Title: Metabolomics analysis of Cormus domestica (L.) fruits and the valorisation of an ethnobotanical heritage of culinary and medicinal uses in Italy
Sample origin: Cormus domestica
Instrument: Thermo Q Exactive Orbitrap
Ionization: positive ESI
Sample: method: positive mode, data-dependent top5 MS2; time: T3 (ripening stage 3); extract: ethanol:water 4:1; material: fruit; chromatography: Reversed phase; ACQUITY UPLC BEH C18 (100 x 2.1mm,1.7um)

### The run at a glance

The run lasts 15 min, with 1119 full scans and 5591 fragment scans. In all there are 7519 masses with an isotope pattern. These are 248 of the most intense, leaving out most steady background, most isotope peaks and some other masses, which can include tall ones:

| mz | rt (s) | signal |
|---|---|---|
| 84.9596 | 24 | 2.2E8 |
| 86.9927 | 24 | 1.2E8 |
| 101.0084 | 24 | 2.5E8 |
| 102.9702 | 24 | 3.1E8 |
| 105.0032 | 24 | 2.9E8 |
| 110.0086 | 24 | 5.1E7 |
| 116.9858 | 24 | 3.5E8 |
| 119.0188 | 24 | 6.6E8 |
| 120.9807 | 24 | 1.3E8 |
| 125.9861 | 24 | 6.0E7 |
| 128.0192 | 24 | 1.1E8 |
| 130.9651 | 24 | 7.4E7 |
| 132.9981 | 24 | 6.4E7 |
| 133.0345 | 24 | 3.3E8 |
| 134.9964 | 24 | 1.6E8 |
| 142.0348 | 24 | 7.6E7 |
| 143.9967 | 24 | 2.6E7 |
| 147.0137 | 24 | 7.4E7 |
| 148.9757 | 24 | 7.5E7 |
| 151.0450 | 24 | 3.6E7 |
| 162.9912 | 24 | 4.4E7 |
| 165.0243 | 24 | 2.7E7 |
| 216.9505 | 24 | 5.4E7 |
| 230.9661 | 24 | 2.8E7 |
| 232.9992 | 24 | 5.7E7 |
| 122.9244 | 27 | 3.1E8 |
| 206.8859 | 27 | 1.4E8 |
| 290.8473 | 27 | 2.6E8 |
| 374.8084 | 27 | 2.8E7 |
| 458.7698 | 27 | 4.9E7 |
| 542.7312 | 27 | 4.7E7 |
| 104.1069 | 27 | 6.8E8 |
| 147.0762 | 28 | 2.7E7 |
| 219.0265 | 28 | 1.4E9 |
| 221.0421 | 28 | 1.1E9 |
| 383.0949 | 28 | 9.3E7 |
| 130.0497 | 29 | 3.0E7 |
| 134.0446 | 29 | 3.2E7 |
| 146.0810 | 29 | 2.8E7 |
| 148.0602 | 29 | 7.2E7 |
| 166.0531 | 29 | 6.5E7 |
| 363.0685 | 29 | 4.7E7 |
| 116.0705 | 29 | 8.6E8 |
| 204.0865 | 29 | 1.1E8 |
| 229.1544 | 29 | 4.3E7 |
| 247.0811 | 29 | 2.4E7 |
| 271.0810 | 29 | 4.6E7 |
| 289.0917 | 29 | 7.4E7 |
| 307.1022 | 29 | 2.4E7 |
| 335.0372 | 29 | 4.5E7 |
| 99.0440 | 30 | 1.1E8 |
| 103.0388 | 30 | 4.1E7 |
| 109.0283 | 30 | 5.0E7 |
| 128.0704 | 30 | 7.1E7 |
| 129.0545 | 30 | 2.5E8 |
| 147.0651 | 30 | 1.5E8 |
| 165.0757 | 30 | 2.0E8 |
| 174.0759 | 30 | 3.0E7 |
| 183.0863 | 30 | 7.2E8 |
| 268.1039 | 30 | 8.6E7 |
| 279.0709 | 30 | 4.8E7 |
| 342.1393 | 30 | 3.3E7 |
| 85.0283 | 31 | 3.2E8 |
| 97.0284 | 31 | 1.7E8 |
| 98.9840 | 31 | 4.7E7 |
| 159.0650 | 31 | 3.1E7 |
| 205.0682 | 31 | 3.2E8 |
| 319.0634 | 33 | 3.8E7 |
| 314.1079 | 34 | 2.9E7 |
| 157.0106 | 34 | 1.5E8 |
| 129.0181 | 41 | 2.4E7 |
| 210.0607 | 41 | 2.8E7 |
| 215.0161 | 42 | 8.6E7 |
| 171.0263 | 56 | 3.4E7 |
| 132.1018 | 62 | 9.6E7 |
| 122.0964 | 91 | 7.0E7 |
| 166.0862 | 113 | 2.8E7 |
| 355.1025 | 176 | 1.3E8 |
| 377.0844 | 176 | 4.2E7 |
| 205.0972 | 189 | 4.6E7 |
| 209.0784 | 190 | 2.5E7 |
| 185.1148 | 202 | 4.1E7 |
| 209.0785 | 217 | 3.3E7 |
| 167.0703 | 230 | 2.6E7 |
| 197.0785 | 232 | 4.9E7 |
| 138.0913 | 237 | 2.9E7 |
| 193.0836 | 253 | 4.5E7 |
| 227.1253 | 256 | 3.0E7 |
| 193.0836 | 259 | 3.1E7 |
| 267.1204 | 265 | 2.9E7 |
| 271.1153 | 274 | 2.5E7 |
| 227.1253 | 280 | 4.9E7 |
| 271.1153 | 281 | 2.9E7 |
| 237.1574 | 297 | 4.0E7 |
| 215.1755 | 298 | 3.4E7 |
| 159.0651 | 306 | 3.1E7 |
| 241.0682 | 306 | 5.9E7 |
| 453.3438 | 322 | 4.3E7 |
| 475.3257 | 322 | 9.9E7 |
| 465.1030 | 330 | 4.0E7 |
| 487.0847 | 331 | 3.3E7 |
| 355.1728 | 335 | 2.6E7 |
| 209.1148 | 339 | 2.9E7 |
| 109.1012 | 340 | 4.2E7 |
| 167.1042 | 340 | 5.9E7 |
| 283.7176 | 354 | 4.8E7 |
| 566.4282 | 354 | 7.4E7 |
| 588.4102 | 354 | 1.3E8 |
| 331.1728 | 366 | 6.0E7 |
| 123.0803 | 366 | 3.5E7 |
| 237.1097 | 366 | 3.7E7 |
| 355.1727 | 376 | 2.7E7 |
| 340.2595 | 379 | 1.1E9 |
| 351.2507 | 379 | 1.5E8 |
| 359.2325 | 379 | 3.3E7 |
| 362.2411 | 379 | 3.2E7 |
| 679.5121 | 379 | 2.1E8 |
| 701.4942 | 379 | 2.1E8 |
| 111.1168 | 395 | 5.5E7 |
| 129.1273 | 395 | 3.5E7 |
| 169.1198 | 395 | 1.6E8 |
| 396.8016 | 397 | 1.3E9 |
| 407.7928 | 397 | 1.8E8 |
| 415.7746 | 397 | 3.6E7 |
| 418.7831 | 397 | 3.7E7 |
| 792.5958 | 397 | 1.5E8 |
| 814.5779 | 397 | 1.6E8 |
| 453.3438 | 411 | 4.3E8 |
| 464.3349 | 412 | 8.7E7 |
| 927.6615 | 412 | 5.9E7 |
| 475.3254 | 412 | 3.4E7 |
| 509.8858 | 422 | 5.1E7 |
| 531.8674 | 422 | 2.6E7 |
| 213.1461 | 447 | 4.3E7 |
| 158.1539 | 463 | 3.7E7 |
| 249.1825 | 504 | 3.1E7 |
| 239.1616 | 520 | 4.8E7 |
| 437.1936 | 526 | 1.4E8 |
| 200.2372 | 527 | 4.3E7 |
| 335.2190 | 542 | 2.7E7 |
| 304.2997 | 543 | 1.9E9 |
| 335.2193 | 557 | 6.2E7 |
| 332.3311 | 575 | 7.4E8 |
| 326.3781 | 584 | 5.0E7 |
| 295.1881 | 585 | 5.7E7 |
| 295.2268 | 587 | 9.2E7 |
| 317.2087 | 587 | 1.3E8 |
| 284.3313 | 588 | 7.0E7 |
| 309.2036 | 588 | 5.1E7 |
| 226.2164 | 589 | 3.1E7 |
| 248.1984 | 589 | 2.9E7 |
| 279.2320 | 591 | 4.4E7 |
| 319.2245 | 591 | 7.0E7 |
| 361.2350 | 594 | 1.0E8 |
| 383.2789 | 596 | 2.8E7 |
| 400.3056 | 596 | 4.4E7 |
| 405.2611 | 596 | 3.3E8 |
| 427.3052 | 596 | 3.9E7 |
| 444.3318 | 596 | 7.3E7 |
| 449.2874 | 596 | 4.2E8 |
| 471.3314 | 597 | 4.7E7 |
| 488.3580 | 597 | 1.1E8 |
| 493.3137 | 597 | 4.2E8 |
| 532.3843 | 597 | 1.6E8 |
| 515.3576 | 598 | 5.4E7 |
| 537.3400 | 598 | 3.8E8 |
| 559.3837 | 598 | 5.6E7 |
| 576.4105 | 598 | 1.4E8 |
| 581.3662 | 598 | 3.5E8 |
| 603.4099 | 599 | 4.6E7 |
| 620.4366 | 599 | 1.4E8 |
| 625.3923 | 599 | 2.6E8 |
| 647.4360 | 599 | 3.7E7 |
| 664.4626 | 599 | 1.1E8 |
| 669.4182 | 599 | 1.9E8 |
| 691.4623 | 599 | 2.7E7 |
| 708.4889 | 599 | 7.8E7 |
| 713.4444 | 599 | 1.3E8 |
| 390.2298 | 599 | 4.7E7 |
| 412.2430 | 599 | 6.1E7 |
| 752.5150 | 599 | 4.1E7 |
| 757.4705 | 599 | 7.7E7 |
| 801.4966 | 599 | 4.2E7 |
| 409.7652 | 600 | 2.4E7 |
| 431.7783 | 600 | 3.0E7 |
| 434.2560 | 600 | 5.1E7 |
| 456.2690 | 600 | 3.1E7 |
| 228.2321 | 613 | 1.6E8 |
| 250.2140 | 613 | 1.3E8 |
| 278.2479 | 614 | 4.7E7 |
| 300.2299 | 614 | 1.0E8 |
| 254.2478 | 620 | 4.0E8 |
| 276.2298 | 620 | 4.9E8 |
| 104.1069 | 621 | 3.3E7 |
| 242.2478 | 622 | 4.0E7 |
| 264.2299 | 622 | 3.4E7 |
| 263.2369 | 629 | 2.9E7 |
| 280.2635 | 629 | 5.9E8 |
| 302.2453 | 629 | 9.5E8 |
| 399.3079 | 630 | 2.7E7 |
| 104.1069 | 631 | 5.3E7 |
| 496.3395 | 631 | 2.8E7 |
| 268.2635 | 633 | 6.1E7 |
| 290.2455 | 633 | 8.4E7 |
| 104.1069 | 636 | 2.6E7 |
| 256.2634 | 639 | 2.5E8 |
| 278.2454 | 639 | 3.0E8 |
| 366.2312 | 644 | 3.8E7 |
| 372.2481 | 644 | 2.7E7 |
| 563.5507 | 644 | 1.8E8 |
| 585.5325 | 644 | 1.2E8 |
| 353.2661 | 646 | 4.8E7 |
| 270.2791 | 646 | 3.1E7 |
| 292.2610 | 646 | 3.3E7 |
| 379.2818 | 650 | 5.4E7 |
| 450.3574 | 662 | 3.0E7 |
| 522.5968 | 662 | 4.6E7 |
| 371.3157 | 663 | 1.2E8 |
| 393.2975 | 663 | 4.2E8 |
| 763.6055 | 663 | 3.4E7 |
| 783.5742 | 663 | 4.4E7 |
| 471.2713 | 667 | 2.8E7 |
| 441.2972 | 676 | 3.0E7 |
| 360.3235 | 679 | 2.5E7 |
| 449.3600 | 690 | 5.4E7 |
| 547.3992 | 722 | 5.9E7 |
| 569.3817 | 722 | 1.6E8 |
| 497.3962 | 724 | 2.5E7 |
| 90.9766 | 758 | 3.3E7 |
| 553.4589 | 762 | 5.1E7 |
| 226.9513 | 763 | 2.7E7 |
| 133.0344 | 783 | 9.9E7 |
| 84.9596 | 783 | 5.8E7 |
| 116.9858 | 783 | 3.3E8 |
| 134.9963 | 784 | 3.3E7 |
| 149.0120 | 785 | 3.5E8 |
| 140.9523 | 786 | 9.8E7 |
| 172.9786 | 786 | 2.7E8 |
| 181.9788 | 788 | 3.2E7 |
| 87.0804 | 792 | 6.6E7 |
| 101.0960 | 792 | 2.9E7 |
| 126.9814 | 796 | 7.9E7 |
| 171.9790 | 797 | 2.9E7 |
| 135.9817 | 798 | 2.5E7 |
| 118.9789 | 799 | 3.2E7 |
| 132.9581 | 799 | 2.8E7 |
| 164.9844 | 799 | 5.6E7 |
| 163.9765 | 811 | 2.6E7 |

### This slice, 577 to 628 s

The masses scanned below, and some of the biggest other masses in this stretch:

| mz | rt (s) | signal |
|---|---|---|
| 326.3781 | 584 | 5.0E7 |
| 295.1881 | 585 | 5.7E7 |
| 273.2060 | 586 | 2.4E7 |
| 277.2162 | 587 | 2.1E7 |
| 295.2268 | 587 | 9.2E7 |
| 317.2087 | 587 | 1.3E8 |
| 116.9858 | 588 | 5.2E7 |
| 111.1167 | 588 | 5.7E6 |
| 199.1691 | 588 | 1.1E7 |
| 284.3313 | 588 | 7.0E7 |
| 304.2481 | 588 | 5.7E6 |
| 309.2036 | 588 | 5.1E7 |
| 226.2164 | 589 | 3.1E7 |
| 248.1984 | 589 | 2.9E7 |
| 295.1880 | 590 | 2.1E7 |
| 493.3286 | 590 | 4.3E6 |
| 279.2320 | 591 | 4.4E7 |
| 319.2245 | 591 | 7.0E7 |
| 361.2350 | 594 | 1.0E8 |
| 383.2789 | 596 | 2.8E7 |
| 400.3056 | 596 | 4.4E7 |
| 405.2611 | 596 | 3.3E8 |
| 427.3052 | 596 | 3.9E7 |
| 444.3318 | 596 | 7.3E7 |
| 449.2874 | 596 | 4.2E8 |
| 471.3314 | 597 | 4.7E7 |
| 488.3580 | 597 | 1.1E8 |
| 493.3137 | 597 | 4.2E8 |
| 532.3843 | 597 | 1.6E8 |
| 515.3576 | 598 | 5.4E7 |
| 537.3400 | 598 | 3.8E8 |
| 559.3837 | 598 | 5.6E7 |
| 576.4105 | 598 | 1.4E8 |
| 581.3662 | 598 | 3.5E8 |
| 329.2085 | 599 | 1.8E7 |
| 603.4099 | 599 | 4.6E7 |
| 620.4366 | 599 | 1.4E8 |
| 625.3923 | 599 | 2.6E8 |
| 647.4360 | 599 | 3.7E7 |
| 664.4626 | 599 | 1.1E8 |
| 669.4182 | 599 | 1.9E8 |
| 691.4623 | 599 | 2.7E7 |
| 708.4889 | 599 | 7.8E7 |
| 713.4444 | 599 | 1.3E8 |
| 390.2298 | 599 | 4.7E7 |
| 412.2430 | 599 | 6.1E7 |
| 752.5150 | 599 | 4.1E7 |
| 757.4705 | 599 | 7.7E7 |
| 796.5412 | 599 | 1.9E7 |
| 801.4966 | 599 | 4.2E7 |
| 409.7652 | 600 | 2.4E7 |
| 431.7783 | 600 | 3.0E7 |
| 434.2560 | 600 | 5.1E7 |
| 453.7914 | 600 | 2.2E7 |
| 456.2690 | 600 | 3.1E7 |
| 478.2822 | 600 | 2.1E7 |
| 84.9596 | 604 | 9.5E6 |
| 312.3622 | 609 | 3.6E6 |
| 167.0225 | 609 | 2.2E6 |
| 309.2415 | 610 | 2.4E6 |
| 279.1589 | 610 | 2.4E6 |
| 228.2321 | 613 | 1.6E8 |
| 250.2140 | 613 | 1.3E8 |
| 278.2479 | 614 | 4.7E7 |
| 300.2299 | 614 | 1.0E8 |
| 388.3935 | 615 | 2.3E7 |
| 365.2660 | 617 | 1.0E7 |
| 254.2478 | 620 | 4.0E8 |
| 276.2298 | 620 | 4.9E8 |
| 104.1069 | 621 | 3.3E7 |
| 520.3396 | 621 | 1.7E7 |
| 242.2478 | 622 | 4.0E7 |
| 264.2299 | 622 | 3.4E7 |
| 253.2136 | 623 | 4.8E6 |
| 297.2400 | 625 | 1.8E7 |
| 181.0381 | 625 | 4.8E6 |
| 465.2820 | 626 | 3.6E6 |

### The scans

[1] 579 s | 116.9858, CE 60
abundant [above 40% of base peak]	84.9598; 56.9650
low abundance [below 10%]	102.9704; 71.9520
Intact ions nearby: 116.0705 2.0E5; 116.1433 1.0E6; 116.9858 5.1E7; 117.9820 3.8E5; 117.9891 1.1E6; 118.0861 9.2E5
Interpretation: Reads as inorganic or metal-containing ion. (p = 0.80)

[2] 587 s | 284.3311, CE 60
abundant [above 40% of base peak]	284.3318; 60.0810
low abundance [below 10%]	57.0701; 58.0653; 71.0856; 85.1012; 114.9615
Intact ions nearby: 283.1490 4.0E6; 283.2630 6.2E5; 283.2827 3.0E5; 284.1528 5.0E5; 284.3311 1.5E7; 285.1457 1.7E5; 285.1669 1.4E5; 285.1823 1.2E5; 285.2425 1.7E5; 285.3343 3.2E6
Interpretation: Ion C19H42N+, likely [M]+ of C19H42N; structure open. (p = 1.00).
Assigned peaks:
- 57.0701 C4H9+
- 58.0653 C3H8N+
- 60.0810 C3H10N+
- 71.0856 C5H11+
- 284.3318 precursor
Ranked candidates for C19H42N [M]+:
- cetrimonium, CCCCCCCCCCCCCCCC[N+](C)(C)C 0.18
- none of these 0.82

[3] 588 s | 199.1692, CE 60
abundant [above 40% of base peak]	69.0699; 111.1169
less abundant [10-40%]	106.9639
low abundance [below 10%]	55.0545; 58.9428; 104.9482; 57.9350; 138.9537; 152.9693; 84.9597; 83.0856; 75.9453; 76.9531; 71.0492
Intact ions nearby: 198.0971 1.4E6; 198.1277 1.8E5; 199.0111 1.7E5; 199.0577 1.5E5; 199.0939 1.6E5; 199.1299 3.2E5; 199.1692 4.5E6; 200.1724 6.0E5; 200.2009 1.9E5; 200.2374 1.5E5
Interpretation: Ion formula C12H23O2+; adduct and structure open. (p = 1.00).
Assigned peaks:
- 55.0545 C4H7+
- 69.0699 C5H9+
- 83.0856 C6H11+
- 111.1169 C8H15+ loss of C4H8O2

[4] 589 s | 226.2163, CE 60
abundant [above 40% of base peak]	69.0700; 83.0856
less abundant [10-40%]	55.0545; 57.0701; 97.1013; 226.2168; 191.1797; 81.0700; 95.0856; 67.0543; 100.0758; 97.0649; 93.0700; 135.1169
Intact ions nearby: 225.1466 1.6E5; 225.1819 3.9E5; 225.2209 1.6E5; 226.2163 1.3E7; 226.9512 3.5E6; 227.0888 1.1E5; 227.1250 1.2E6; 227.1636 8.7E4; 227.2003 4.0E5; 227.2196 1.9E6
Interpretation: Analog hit: FA 18:1 amide | [M+H]+ | delta -56.0626 | -C4H8. (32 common, 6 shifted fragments) Likely C14H27NO, observed as [M+H]+. Reads as C4H8 fewer (shorter chain).
Assigned peaks:
- 55.0545 C4H7+
- 57.0701 C4H9+
- 67.0543 C5H7+
- 69.0700 C5H9+
- 81.0700 C6H9+
- 83.0856 C6H11+
- 93.0700 C7H9+
- 95.0856 C7H11+
- 97.0649 C6H9O+
- 97.1013 C7H13+
- 100.0758 C5H10NO+
- 191.1797 C14H23+ loss of H2O + NH3
- 226.2168 precursor

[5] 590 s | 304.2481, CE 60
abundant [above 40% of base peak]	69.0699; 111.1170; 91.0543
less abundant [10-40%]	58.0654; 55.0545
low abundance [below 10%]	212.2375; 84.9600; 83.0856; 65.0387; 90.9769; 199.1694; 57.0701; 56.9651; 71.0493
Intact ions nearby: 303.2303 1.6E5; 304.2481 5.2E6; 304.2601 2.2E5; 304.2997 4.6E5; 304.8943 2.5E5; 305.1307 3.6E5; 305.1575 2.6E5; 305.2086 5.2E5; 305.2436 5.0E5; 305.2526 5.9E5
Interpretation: [M+NH4]+ of C16H30O4, probably 2,2,4-Trimethyl-1,3-pentadienol diisobutyrate, CC(C)C(=O)OCC(C)(C)C(OC(=O)C(C)C)C(C)C. (p = 0.76). Class: Carboxylic acids and derivatives.
Assigned peaks:
- 55.0545 C4H7+
- 69.0699 C5H9+
- 83.0856 C6H11+
- 91.0543 C7H7+
- 111.1170 C8H15+
- 212.2375 C14H30N+ loss of C2H4O4
Ranked candidates for C16H30O4 [M+NH4]+:
- 2,2,4-Trimethyl-1,3-pentadienol diisobutyrate, CC(C)C(=O)OCC(C)(C)C(OC(=O)C(C)C)C(C)C 0.76
- 2,4,4-trimethylpentane-1,3-diyl bis(2-methylpropanoate), CC(C)C(=O)OCC(C)C(OC(=O)C(C)C)C(C)(C)C 0.04
- none of these 0.20

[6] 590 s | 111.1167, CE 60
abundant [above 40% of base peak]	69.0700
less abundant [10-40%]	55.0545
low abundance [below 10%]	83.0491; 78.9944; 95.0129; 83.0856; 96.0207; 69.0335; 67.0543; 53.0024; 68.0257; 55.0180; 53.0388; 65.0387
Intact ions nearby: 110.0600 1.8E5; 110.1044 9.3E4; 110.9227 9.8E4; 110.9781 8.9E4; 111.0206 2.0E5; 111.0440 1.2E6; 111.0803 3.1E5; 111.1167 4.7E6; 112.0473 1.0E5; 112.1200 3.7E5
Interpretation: Ion formula C8H15+; adduct and structure open. A better scan would help confirm this. (p = 0.98).
Assigned peaks:
- 55.0545 C4H7+ loss of C4H8
- 69.0700 C5H9+ loss of C3H6
- 83.0856 C6H11+ loss of C2H4
Ranked candidates for C8H16O [M+H-H2O]+:
- Octanal, CCCCCCCC=O 0.24
- 1-Octen-3-ol, C=CC(O)CCCCC 0.06
- 2-Octen-4-ol, CC=CC(O)CCCC 0.05
- 3-Octen-2-ol, CCCCC=CC(C)O 0.03
- none of these 0.62

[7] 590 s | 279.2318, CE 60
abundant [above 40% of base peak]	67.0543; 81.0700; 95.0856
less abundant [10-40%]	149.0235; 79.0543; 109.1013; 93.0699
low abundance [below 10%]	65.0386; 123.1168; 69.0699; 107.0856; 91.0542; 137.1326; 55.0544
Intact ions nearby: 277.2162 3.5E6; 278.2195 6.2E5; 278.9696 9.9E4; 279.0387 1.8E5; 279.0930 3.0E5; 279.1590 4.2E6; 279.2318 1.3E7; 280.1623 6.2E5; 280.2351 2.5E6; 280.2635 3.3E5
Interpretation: Ion formula C18H31O2+; adduct and structure open. (p = 1.00).
Assigned peaks:
- 65.0386 C5H5+
- 67.0543 C5H7+
- 69.0699 C5H9+
- 79.0543 C6H7+
- 81.0700 C6H9+
- 91.0542 C7H7+
- 93.0699 C7H9+
- 95.0856 C7H11+
- 107.0856 C8H11+
- 109.1013 C8H13+
- 123.1168 C9H15+
- 137.1326 C10H17+

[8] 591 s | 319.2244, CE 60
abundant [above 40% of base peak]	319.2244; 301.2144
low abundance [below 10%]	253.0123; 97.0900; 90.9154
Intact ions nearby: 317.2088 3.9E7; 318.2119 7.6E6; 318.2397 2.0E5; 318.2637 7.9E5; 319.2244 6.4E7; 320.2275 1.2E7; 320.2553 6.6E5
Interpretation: Ion formula C18H32NaO3+; adduct and structure open. (p = 0.92).
Assigned peaks:
- 301.2144 C18H30NaO2+ loss of H2O
- 319.2244 precursor

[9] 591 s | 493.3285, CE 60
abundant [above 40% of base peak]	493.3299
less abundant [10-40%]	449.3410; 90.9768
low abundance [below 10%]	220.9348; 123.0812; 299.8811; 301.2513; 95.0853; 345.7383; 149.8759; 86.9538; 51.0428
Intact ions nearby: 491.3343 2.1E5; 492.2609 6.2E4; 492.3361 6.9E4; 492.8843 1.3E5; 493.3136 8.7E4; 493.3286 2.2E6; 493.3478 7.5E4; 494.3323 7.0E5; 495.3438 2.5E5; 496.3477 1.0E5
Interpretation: Tentative composition C30H46NaO4+.

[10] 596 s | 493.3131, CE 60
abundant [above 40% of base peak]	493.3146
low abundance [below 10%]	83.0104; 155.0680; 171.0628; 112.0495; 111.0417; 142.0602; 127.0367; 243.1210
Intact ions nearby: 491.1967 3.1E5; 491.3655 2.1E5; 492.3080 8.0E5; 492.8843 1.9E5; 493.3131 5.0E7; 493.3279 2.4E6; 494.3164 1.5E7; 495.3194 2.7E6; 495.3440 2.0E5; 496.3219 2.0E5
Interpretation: [M+Na]+ of C26H46O7; best candidate, uncertain: CC(C)(C)CC(C)(C)c1ccc(OCCOCCOCCOCCOCCOCCO)cc1. (p = 0.68).
Assigned peaks:
- 83.0104 C2H4NaO2+
- 111.0417 C4H8NaO2+
- 127.0367 C4H8NaO3+
- 155.0680 C6H12NaO3+
- 171.0628 C6H12NaO4+
- 243.1210 C10H20NaO5+
- 493.3146 precursor
Ranked candidates for C26H46O7 [M+Na]+:
- CC(C)(C)CC(C)(C)c1ccc(OCCOCCOCCOCCOCCOCCO)cc1 0.68
- none of these 0.32

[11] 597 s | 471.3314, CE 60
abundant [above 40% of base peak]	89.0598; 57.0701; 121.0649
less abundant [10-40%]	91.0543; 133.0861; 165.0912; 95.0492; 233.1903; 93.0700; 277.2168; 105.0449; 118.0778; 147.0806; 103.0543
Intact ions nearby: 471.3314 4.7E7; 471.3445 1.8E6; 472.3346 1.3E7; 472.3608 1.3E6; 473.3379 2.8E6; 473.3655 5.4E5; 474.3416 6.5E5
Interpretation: Appears at about the same time as scan 10, and the two masses fit one molecule, C26H46O7, as [M+Na]+ there and [M+H]+ here. That would make the ion C26H47O7+.
Assigned peaks:
- 57.0701 C4H9+
- 91.0543 C7H7+
- 93.0700 C7H9+
- 95.0492 C6H7O+
- 103.0543 C8H7+
- 118.0778 C9H10+•
- 121.0649 C8H9O+
- 147.0806 C10H11O+
- 165.0912 C10H13O2+
- 233.1903 C16H25O+
- 277.2168 C18H29O2+
Ranked candidates for C26H46O7 [M+H]+:
- CC(C)(C)CC(C)(C)c1ccc(OCCOCCOCCOCCOCCOCCO)cc1 0.47
- CCCCCCCCc1ccc(OCCOCCOCCOCCOCCOCCO)cc1 0.04
- none of these 0.49

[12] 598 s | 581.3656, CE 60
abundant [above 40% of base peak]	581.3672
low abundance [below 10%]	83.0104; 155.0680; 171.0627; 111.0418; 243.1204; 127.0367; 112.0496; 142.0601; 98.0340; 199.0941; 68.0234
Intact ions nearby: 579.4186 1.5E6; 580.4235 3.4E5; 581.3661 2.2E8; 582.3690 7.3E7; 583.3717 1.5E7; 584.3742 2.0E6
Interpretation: Ion C30H54NaO9+, likely [M+Na]+ of C30H54O9; structure open. (p = 0.95).
Assigned peaks:
- 83.0104 C2H4NaO2+
- 111.0418 C4H8NaO2+
- 127.0367 C4H8NaO3+
- 155.0680 C6H12NaO3+
- 171.0627 C6H12NaO4+
- 199.0941 C8H16NaO4+
- 243.1204 C10H20NaO5+
- 581.3672 precursor
Ranked candidates for C30H54O9 [M+Na]+:
- Anapoe-X-114, CC(C)(C)CC(C)(C)c1ccc(OCCOCCOCCOCCOCCOCCOCCOCCO)cc1 0.49
- CCCCCCCCc1ccc(OCCOCCOCCOCCOCCOCCOCCOCCO)cc1 0.18
- none of these 0.33

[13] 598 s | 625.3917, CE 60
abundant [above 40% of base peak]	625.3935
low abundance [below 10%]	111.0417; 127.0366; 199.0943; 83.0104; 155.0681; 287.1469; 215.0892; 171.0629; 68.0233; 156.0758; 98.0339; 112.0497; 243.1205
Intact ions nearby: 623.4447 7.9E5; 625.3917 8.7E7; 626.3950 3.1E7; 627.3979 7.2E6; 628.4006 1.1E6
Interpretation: Ion C32H58NaO10+, likely [M+Na]+ of C32H58O10; structure open. (p = 0.96).
Assigned peaks:
- 83.0104 C2H4NaO2+
- 111.0417 C4H8NaO2+
- 127.0366 C4H8NaO3+
- 155.0681 C6H12NaO3+
- 171.0629 C6H12NaO4+
- 199.0943 C8H16NaO4+
- 215.0892 C8H16NaO5+
- 243.1205 C10H20NaO5+
- 287.1469 C12H24NaO6+
- 625.3935 precursor
Ranked candidates for C32H58O10 [M+Na]+:
- Igepal CA, CC(C)(C)CC(C)(C)c1ccc(OCCOCCOCCOCCOCCOCCOCCOCCOCCO)cc1 0.48
- CCCCCCCCc1ccccc1OCCOCCOCCOCCOCCOCCOCCOCCOCCO 0.04
- none of these 0.48

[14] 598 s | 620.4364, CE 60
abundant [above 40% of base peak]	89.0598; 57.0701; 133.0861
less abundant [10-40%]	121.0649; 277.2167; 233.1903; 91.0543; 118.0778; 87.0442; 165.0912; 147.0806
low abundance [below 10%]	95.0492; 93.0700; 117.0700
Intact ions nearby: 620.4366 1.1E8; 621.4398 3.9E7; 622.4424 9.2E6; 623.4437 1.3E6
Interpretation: Comes out with scan 13, and together they fit one molecule, C32H58O10, as [M+Na]+ there and [M+NH4]+ here. The ion is then C32H62NO10+.
Assigned peaks:
- 57.0701 C4H9+
- 87.0442 C4H7O2+
- 89.0598 C4H9O2+
- 91.0543 C7H7+
- 93.0700 C7H9+
- 95.0492 C6H7O+
- 121.0649 C8H9O+
- 133.0861 C6H13O3+
- 147.0806 C10H11O+
- 165.0912 C10H13O2+
- 233.1903 C16H25O+
- 277.2167 C18H29O2+

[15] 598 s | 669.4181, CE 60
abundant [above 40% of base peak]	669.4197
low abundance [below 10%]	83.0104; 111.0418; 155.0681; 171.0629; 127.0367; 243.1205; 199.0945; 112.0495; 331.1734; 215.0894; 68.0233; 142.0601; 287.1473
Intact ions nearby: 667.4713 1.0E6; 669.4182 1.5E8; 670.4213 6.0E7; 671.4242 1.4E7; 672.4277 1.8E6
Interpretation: Ion C34H62NaO11+, likely [M+Na]+ of C34H62O11; structure open. (p = 0.99).
Assigned peaks:
- 83.0104 C2H4NaO2+
- 111.0418 C4H8NaO2+
- 127.0367 C4H8NaO3+
- 155.0681 C6H12NaO3+
- 171.0629 C6H12NaO4+
- 199.0945 C8H16NaO4+
- 215.0894 C8H16NaO5+
- 243.1205 C10H20NaO5+
- 287.1473 C12H24NaO6+
- 331.1734 C14H28NaO7+
- 669.4197 precursor
Ranked candidates for C34H62O11 [M+Na]+:
- Oxtoxynol-10, CC(C)(C)CC(C)(C)c1ccc(OCCOCCOCCOCCOCCOCCOCCOCCOCCOCCO)cc1 0.49
- CC(C)(C)CC(C)(C)c1ccccc1OCCOCCOCCOCCOCCOCCOCCOCCOCCOCCO 0.05
- CCOC(COCCOCCOCCOCCOCCOCCOCCOCCO)Oc1ccc(C(C)(C)CC(C)(C)C)cc1 0.04
- CC(C)(C)c1ccc(OCCOCCOCCOCCOCCOCCOCCOCCOCCOCCO)c(C(C)(C)C)c1 0.04
- none of these 0.38

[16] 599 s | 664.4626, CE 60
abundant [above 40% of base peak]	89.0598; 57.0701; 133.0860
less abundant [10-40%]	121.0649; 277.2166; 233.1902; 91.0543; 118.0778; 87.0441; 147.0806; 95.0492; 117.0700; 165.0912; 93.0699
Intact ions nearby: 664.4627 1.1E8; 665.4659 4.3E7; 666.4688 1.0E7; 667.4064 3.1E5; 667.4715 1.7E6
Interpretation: Appears at about the same time as scan 15, and together they fit one molecule, C34H62O11, as [M+Na]+ there and [M+NH4]+ here. So this ion is probably C34H66NO11+.
Assigned peaks:
- 57.0701 C4H9+
- 87.0441 C4H7O2+
- 89.0598 C4H9O2+
- 91.0543 C7H7+
- 93.0699 C7H9+
- 95.0492 C6H7O+
- 117.0700 C9H9+
- 118.0778 C9H10+•
- 121.0649 C8H9O+
- 133.0860 C6H13O3+
- 147.0806 C10H11O+
- 165.0912 C10H13O2+
- 233.1902 C16H25O+
- 277.2166 C18H29O2+
Ranked candidates for C34H62O11 [M+NH4]+:
- Oxtoxynol-10, CC(C)(C)CC(C)(C)c1ccc(OCCOCCOCCOCCOCCOCCOCCOCCOCCOCCO)cc1 0.48
- CCCCCCCCc1ccc(OCCOCCOCCOCCOCCOCCOCCOCCOCCOCCO)cc1 0.10
- none of these 0.42

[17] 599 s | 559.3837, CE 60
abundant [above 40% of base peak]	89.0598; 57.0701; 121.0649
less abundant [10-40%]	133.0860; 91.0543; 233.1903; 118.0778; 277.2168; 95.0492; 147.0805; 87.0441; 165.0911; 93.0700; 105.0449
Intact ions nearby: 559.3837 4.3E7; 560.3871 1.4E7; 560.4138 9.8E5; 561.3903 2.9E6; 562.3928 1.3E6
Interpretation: Appears at about the same time as scan 12, and together they fit one molecule, C30H54O9, as [M+Na]+ there and [M+H]+ here. [M+H]+ of C30H54O9; best candidate, uncertain: Anapoe-X-114, CC(C)(C)CC(C)(C)c1ccc(OCCOCCOCCOCCOCCOCCOCCOCCO)cc1. (p = 0.68).
Assigned peaks:
- 57.0701 C4H9+
- 87.0441 C4H7O2+
- 89.0598 C4H9O2+
- 91.0543 C7H7+
- 93.0700 C7H9+
- 95.0492 C6H7O+
- 118.0778 C9H10+•
- 121.0649 C8H9O+
- 133.0860 C6H13O3+
- 147.0805 C10H11O+
- 165.0911 C10H13O2+
- 233.1903 C16H25O+
- 277.2168 C18H29O2+
Ranked candidates for C30H54O9 [M+H]+:
- Anapoe-X-114, CC(C)(C)CC(C)(C)c1ccc(OCCOCCOCCOCCOCCOCCOCCOCCO)cc1 0.68
- none of these 0.32

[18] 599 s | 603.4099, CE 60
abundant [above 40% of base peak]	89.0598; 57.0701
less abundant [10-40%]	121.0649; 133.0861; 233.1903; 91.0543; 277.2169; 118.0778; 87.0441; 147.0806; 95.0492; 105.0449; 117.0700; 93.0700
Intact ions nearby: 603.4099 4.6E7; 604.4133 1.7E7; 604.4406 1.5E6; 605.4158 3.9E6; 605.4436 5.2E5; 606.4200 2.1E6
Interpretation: Comes out with scan 13, and together they fit one molecule, C32H58O10, as [M+Na]+ there and [M+H]+ here. [M+H]+ of C32H58O10; best candidate, uncertain: Igepal CA, CC(C)(C)CC(C)(C)c1ccc(OCCOCCOCCOCCOCCOCCOCCOCCOCCO)cc1. (p = 0.55).
Assigned peaks:
- 57.0701 C4H9+
- 87.0441 C4H7O2+
- 89.0598 C4H9O2+
- 91.0543 C7H7+
- 93.0700 C7H9+
- 95.0492 C6H7O+
- 117.0700 C9H9+
- 118.0778 C9H10+•
- 121.0649 C8H9O+
- 133.0861 C6H13O3+
- 147.0806 C10H11O+
- 233.1903 C16H25O+
- 277.2169 C18H29O2+
Ranked candidates for C32H58O10 [M+H]+:
- Igepal CA, CC(C)(C)CC(C)(C)c1ccc(OCCOCCOCCOCCOCCOCCOCCOCCOCCO)cc1 0.55
- none of these 0.45

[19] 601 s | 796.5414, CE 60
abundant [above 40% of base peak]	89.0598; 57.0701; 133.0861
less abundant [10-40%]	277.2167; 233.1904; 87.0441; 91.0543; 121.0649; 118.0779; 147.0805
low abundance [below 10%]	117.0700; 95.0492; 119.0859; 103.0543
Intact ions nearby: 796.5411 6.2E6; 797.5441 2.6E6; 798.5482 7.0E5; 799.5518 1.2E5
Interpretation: Ion C40H78NO14+, likely [M+NH4]+ of C40H74O14; structure open. (p = 0.94).
Assigned peaks:
- 57.0701 C4H9+
- 87.0441 C4H7O2+
- 89.0598 C4H9O2+
- 91.0543 C7H7+
- 95.0492 C6H7O+
- 103.0543 C8H7+
- 117.0700 C9H9+
- 118.0779 C9H10+•
- 119.0859 C9H11+
- 121.0649 C8H9O+
- 133.0861 C6H13O3+
- 147.0805 C10H11O+
- 233.1904 C16H25O+
- 277.2167 C18H29O2+
Ranked candidates for C40H74O14 [M+NH4]+:
- Triton X-100.13, CC(C)(C)CC(C)(C)c1ccc(OCCOCCOCCOCCOCCOCCOCCOCCOCCOCCOCCOCCOCCO)cc1 0.48
- CCCCCCCCc1ccc(OCCOCCOCCOCCOCCOCCOCCOCCOCCOCCOCCOCCOCCO)cc1 0.15
- none of these 0.37

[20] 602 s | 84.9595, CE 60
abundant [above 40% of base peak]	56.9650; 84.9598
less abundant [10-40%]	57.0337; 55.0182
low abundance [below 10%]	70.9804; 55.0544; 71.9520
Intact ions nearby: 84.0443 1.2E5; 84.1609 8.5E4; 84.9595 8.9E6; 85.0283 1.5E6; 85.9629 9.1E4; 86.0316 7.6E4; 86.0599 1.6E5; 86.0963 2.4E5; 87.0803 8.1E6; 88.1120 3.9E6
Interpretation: Reads as inorganic or metal-containing ion. (p = 0.80)

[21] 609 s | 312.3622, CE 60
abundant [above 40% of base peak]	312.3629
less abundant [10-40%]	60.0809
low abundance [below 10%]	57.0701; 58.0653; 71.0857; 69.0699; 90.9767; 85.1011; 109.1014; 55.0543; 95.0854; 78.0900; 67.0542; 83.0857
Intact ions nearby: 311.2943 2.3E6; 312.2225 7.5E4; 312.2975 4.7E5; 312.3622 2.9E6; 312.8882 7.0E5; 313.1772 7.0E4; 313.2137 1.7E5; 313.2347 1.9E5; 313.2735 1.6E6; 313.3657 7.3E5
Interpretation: Ion formula C21H46N+; adduct and structure open. (p = 0.99).
Assigned peaks:
- 57.0701 C4H9+
- 58.0653 C3H8N+
- 60.0809 C3H10N+
- 69.0699 C5H9+
- 71.0857 C5H11+
- 312.3629 precursor

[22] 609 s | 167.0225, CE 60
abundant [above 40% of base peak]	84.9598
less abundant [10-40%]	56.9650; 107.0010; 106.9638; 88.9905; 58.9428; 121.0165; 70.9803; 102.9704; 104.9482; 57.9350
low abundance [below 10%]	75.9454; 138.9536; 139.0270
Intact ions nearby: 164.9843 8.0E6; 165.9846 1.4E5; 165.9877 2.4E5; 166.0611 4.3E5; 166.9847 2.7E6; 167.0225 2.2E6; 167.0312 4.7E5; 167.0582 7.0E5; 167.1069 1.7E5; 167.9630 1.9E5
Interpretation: Reads as inorganic or metal-containing ion. (p = 0.80) The spectrum may be mixed.

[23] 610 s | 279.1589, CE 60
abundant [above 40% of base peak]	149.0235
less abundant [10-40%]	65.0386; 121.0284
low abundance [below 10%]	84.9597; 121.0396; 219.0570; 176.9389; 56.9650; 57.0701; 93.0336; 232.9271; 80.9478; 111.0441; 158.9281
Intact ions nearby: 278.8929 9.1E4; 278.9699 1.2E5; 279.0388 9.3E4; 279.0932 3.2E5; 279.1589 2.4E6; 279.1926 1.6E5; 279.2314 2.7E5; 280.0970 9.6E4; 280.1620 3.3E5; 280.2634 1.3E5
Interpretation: Tentatively Dibutyl phthalate, CCCCOC(=O)c1ccccc1C(=O)OCCCC or a related isomer (C16H22O4, [M+H]+). (p = 0.65).
Assigned peaks:
- 57.0701 C4H9+
- 65.0386 C5H5+
- 121.0284 C7H5O2+
- 149.0235 C8H5O3+

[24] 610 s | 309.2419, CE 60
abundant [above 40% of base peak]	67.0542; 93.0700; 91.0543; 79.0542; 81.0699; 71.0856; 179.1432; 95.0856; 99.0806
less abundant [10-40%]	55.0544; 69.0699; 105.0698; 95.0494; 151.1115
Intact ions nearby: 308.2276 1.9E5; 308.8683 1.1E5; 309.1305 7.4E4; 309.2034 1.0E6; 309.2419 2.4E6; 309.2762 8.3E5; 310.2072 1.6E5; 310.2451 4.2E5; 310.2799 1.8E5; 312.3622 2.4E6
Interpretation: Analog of FA 18:3;O; mass difference +14.0157, +CH2. 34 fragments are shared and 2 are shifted. Likely C19H32O3, observed as [M+H]+. Reads as one more CH2 (methylated form or homolog). Treat the relationship as a lead only.
Assigned peaks:
- 55.0544 C4H7+
- 67.0542 C5H7+
- 69.0699 C5H9+
- 71.0856 C5H11+
- 79.0542 C6H7+
- 81.0699 C6H9+
- 91.0543 C7H7+
- 93.0700 C7H9+
- 95.0494 C6H7O+
- 95.0856 C7H11+
- 99.0806 C6H11O+
- 105.0698 C8H9+
- 151.1115 C10H15O+
- 179.1432 C12H19O+

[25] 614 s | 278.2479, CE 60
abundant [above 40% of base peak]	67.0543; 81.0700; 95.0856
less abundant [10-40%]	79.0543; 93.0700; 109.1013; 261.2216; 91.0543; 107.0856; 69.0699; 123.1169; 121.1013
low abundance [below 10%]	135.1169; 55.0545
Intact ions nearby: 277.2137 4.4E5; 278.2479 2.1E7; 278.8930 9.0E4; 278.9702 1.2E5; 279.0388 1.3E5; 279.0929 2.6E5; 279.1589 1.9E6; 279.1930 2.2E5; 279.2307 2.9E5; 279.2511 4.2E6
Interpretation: Ion formula C18H32NO+; adduct and structure open. (p = 0.98).
Assigned peaks:
- 55.0545 C4H7+
- 67.0543 C5H7+
- 69.0699 C5H9+
- 79.0543 C6H7+
- 81.0700 C6H9+
- 91.0543 C7H7+
- 93.0700 C7H9+
- 95.0856 C7H11+
- 107.0856 C8H11+
- 109.1013 C8H13+
- 121.1013 C9H13+
- 123.1169 C9H15+
- 135.1169 C10H15+
- 261.2216 C18H29O+ loss of NH3

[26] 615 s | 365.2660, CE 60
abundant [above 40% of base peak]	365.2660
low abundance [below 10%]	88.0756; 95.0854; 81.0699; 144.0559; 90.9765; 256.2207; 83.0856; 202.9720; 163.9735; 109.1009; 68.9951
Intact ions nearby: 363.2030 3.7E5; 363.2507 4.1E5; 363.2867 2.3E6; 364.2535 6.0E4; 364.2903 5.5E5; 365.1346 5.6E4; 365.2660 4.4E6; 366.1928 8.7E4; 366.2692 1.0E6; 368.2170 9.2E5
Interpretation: Fragments with one fitting formula: 144.0559 C8H6N3+, 109.1009 C8H13+, 95.0854 C7H11+, 88.0756 C4H10NO+, 83.0856 C6H11+, 81.0699 C6H9+. Candidate ion formulas, none certain: C18H33N6O2+, score 0.34.

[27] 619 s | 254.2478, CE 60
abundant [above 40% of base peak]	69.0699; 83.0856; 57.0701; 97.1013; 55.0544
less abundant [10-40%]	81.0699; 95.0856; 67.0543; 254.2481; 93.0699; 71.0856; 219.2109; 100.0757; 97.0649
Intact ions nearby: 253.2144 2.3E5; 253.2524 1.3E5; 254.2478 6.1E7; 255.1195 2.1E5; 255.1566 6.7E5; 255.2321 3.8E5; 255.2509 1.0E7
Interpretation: Ion formula C16H32NO+; adduct and structure open. (p = 1.00).
Assigned peaks:
- 55.0544 C4H7+
- 57.0701 C4H9+
- 67.0543 C5H7+
- 69.0699 C5H9+
- 71.0856 C5H11+
- 81.0699 C6H9+
- 83.0856 C6H11+
- 93.0699 C7H9+
- 95.0856 C7H11+
- 97.0649 C6H9O+
- 97.1013 C7H13+
- 100.0757 C5H10NO+
- 219.2109 C16H27+ loss of H2O + NH3
- 254.2481 precursor

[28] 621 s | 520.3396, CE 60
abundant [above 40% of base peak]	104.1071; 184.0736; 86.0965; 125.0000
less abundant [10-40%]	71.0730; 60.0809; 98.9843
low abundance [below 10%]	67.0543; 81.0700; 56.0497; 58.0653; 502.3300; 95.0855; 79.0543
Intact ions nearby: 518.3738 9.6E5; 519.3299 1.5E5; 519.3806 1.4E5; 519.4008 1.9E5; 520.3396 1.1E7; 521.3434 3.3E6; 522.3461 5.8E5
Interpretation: Fragments are those of a lysophosphatidylcholine. Mass fits LPC 18:2, C26H50NO7P, as [M+H]+.
Assigned peaks:
- 56.0497 C3H6N+
- 60.0809 C3H10N+
- 67.0543 C5H7+
- 81.0700 C6H9+
- 86.0965 C5H12N+
- 98.9843 H4O4P+
- 104.1071 C5H14NO+
- 125.0000 C2H6O4P+
- 184.0736 C5H15NO4P+

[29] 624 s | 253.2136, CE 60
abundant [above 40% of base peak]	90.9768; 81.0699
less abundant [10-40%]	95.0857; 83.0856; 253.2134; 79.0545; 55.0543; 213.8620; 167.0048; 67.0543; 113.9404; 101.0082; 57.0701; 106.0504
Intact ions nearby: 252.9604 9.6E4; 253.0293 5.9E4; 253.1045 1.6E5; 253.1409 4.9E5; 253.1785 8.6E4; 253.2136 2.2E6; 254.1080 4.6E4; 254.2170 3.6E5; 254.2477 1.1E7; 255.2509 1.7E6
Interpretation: Fragments with one fitting formula: 57.0701 C4H9+.

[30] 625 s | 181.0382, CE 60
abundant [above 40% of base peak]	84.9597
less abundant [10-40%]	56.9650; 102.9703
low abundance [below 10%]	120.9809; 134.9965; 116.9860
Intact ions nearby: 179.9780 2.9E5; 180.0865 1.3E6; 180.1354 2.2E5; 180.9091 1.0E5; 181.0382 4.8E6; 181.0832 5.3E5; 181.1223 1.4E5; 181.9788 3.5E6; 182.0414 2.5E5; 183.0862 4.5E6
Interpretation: Reads as inorganic or metal-containing ion. (p = 0.80)

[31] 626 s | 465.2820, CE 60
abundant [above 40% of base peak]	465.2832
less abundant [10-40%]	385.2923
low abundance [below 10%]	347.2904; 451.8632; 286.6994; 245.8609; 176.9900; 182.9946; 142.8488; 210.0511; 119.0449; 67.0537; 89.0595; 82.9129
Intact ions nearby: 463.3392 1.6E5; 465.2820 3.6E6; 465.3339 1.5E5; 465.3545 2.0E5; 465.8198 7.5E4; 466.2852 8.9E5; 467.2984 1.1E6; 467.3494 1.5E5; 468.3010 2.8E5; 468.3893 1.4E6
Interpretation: Tentative composition C24H42NaO7+. A better scan would help confirm this.

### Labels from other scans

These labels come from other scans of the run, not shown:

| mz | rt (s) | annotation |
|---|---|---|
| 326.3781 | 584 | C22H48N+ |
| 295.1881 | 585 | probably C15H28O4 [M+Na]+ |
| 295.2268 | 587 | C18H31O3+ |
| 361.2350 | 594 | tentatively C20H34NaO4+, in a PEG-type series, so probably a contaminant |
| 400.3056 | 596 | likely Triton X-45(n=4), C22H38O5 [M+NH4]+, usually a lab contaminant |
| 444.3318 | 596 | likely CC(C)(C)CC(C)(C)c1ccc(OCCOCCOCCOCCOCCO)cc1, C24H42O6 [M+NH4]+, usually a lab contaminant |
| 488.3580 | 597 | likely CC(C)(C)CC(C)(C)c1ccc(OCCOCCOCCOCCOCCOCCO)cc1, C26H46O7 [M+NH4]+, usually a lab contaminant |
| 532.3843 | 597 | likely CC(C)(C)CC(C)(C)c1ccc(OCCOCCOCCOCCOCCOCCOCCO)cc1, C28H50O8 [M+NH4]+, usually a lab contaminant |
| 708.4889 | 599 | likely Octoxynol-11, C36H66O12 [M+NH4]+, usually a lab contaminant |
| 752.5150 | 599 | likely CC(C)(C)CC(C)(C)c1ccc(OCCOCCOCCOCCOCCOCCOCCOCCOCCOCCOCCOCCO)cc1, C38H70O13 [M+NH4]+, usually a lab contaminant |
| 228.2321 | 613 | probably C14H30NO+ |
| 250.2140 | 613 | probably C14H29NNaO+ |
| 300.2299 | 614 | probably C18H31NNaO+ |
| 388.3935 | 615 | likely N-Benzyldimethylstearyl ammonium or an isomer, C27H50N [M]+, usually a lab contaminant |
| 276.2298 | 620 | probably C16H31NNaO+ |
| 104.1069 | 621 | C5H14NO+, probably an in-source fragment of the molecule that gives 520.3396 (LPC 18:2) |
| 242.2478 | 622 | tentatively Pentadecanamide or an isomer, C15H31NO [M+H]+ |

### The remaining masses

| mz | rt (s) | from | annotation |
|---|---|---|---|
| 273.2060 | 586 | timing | probably [M+H]+ of the molecule that gives 295.1881 (C15H28O4) |
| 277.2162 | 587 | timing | probably [M+H-H2O]+ of the molecule that gives 295.2268 (C18H30O3) |
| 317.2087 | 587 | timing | probably [M+Na]+ of the molecule that gives 295.2268 (C18H30O3) |
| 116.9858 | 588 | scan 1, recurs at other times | probably an inorganic or metal-containing ion (perhaps background, or a peak's tail) |
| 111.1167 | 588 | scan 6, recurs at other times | probably C8H15+ (perhaps background, or a peak's tail) |
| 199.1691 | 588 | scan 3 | C12H23O2+ |
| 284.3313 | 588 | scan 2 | probably C19H42N [M]+ |
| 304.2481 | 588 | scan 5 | likely 2,2,4-Trimethyl-1,3-pentadienol diisobutyrate, C16H30O4 [M+NH4]+, usually a lab contaminant |
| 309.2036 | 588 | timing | probably [M+Na]+ of the molecule that gives 304.2481 (C16H30O4), usually a lab contaminant |
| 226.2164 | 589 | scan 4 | probably C14H27NO [M+H]+ |
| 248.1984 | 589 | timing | probably [M+Na]+ of the molecule that gives 226.2164 (C14H27NO) |
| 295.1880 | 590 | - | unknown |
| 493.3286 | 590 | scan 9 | tentatively C30H46NaO4+ |
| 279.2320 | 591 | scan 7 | C18H31O2+ |
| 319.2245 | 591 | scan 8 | C18H32NaO3+ |
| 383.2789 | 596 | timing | probably [M+H]+ of the molecule that gives 400.3056 (likely Triton X-45(n=4)), usually a lab contaminant |
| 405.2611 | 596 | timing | probably [M+Na]+ of the molecule that gives 400.3056 (likely Triton X-45(n=4)), usually a lab contaminant |
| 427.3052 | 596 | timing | probably [M+H]+ of the molecule that gives 444.3318 (likely CC(C)(C)CC(C)(C)c1ccc(OCCOCCOCCOCCOCCO)cc1), usually a lab contaminant |
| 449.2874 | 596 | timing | probably [M+Na]+ of the molecule that gives 444.3318 (likely CC(C)(C)CC(C)(C)c1ccc(OCCOCCOCCOCCOCCO)cc1), usually a lab contaminant |
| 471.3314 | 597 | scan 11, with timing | probably [M+H]+ of the molecule that gives 488.3580 (C26H46O7), usually a lab contaminant |
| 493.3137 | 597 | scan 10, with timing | probably [M+Na]+ of the molecule that gives 488.3580 (C26H46O7), usually a lab contaminant |
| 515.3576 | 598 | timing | probably [M+H]+ of the molecule that gives 532.3843 (C28H50O8), usually a lab contaminant |
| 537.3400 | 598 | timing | probably [M+Na]+ of the molecule that gives 532.3843 (C28H50O8), usually a lab contaminant |
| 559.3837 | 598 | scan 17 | tentatively Anapoe-X-114, C30H54O9 [M+H]+, usually a lab contaminant |
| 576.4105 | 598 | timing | probably [M+NH4]+ of the molecule that gives 559.3837 (tentatively Anapoe-X-114), usually a lab contaminant |
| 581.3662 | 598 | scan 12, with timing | probably [M+Na]+ of the molecule that gives 559.3837 (tentatively Anapoe-X-114), usually a lab contaminant |
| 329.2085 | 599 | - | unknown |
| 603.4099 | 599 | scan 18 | tentatively Igepal CA, C32H58O10 [M+H]+, usually a lab contaminant |
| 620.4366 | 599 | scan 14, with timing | probably [M+NH4]+ of the molecule that gives 603.4099 (tentatively Igepal CA), usually a lab contaminant |
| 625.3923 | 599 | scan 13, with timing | probably [M+Na]+ of the molecule that gives 603.4099 (tentatively Igepal CA), usually a lab contaminant |
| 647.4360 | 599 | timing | probably [M+H]+ of the molecule that gives 669.4182 (C34H62O11), in a PEG-type series, so probably a contaminant |
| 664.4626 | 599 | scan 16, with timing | probably [M+NH4]+ of the molecule that gives 669.4182 (C34H62O11), in a PEG-type series, so probably a contaminant |
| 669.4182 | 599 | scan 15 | probably C34H62O11 [M+Na]+, in a PEG-type series, so probably a contaminant |
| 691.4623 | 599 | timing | probably [M+H]+ of the molecule that gives 708.4889 (likely Octoxynol-11), usually a lab contaminant |
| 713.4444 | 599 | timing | probably [M+Na]+ of the molecule that gives 708.4889 (likely Octoxynol-11), usually a lab contaminant |
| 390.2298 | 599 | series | probably an ethoxylated polymer, in a series with steps of C2H4O |
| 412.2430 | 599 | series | probably an ethoxylated polymer, in a series with steps of C2H4O |
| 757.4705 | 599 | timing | probably [M+Na]+ of the molecule that gives 752.5150 (C38H70O13), usually a lab contaminant |
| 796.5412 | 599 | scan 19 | probably C40H74O14 [M+NH4]+, in a PEG-type series, so probably a contaminant |
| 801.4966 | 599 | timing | probably [M+Na]+ of the molecule that gives 796.5412 (C40H74O14), in a PEG-type series, so probably a contaminant |
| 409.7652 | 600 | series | probably an ethoxylated polymer, in a series with steps of C2H4O |
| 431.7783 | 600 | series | probably an ethoxylated polymer, in a series with steps of C2H4O |
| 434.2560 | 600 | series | probably an ethoxylated polymer, in a series with steps of C2H4O |
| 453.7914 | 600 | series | probably an ethoxylated polymer, in a series with steps of C2H4O |
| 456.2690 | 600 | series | probably an ethoxylated polymer, in a series with steps of C2H4O |
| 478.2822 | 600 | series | probably an ethoxylated polymer, in a series with steps of C2H4O |
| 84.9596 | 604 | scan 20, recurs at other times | probably an inorganic or metal-containing ion (perhaps background, or a peak's tail) |
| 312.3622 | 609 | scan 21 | C21H46N+ |
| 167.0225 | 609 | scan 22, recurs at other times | probably an inorganic or metal-containing ion (perhaps background, or a peak's tail) |
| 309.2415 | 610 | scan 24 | probably C19H32O3 [M+H]+ |
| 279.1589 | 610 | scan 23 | tentatively Dibutyl phthalate or an isomer, C16H22O4 [M+H]+, usually a lab contaminant |
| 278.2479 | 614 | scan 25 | C18H32NO+ |
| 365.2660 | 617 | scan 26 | unknown |
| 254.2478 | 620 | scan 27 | C16H32NO+ |
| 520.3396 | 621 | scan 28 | LPC 18:2, C26H50NO7P [M+H]+ |
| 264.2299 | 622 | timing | probably [M+Na]+ of the molecule that gives 242.2478 (tentatively Pentadecanamide or an isomer) |
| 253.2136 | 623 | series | probably an ethoxylated polymer, in a series with steps of C2H4O |
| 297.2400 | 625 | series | probably an ethoxylated polymer, in a series with steps of C2H4O |
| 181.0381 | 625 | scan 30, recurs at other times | probably an inorganic or metal-containing ion (perhaps background, or a peak's tail) |
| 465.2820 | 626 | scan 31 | tentatively C24H42NaO7+ |

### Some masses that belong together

- At 585 s, 2 masses probably come from one molecule, C15H28O4: 295.1881 [M+Na]+ and 273.2060 [M+H]+.
- At 587 s, 3 masses probably come from one molecule, C18H30O3: 295.2268 [M+H]+, 317.2087 [M+Na]+ and 277.2162 [M+H-H2O]+.
- At 588 s, 2 masses probably come from one molecule, likely 2,2,4-Trimethyl-1,3-pentadienol diisobutyrate (C16H30O4), usually a lab contaminant: 304.2481 [M+NH4]+ and 309.2036 [M+Na]+.
- At 589 s, 2 masses probably come from one molecule, C14H27NO: 226.2164 [M+H]+ and 248.1984 [M+Na]+.
- At 596 s, 3 masses probably come from one molecule, likely Triton X-45(n=4) (C22H38O5), usually a lab contaminant: 400.3056 [M+NH4]+, 383.2789 [M+H]+ and 405.2611 [M+Na]+.
- At 596 s, 3 masses probably come from one molecule, likely CC(C)(C)CC(C)(C)c1ccc(OCCOCCOCCOCCOCCO)cc1 (C24H42O6), usually a lab contaminant: 444.3318 [M+NH4]+, 427.3052 [M+H]+ and 449.2874 [M+Na]+.
- At 597 s, 3 masses probably come from one molecule, likely CC(C)(C)CC(C)(C)c1ccc(OCCOCCOCCOCCOCCOCCOCCO)cc1 (C28H50O8), usually a lab contaminant: 532.3843 [M+NH4]+, 515.3576 [M+H]+ and 537.3400 [M+Na]+.
- At 597 s, 3 masses probably come from one molecule, likely CC(C)(C)CC(C)(C)c1ccc(OCCOCCOCCOCCOCCOCCO)cc1 (C26H46O7), usually a lab contaminant: 488.3580 [M+NH4]+, 471.3314 [M+H]+ and 493.3137 [M+Na]+.
- At 598 s, 3 masses probably come from one molecule, tentatively Anapoe-X-114 (C30H54O9), usually a lab contaminant: 559.3837 [M+H]+, 581.3662 [M+Na]+ and 576.4105 [M+NH4]+.
- At 599 s, 3 masses probably come from one molecule, likely Octoxynol-11 (C36H66O12), usually a lab contaminant: 708.4889 [M+NH4]+, 691.4623 [M+H]+ and 713.4444 [M+Na]+.
- At 599 s, 3 masses probably come from one molecule, tentatively Igepal CA (C32H58O10), usually a lab contaminant: 603.4099 [M+H]+, 625.3923 [M+Na]+ and 620.4366 [M+NH4]+.
- At 599 s, 3 masses probably come from one molecule, C34H62O11, in a PEG-type series, so probably a contaminant: 669.4182 [M+Na]+, 647.4360 [M+H]+ and 664.4626 [M+NH4]+.
- At 599 s, 2 masses probably come from one molecule, likely CC(C)(C)CC(C)(C)c1ccc(OCCOCCOCCOCCOCCOCCOCCOCCOCCOCCOCCOCCO)cc1 (C38H70O13), usually a lab contaminant: 752.5150 [M+NH4]+ and 757.4705 [M+Na]+.
- At 599 s, 2 masses probably come from one molecule, C40H74O14, in a PEG-type series, so probably a contaminant: 796.5412 [M+NH4]+ and 801.4966 [M+Na]+.
- At 621 s, 2 masses probably come from one molecule, LPC 18:2 (C26H50NO7P): 520.3396 [M+H]+ and 104.1069 fragment.
- At 622 s, 2 masses probably come from one molecule, tentatively Pentadecanamide or an isomer (C15H31NO): 242.2478 [M+H]+ and 264.2299 [M+Na]+.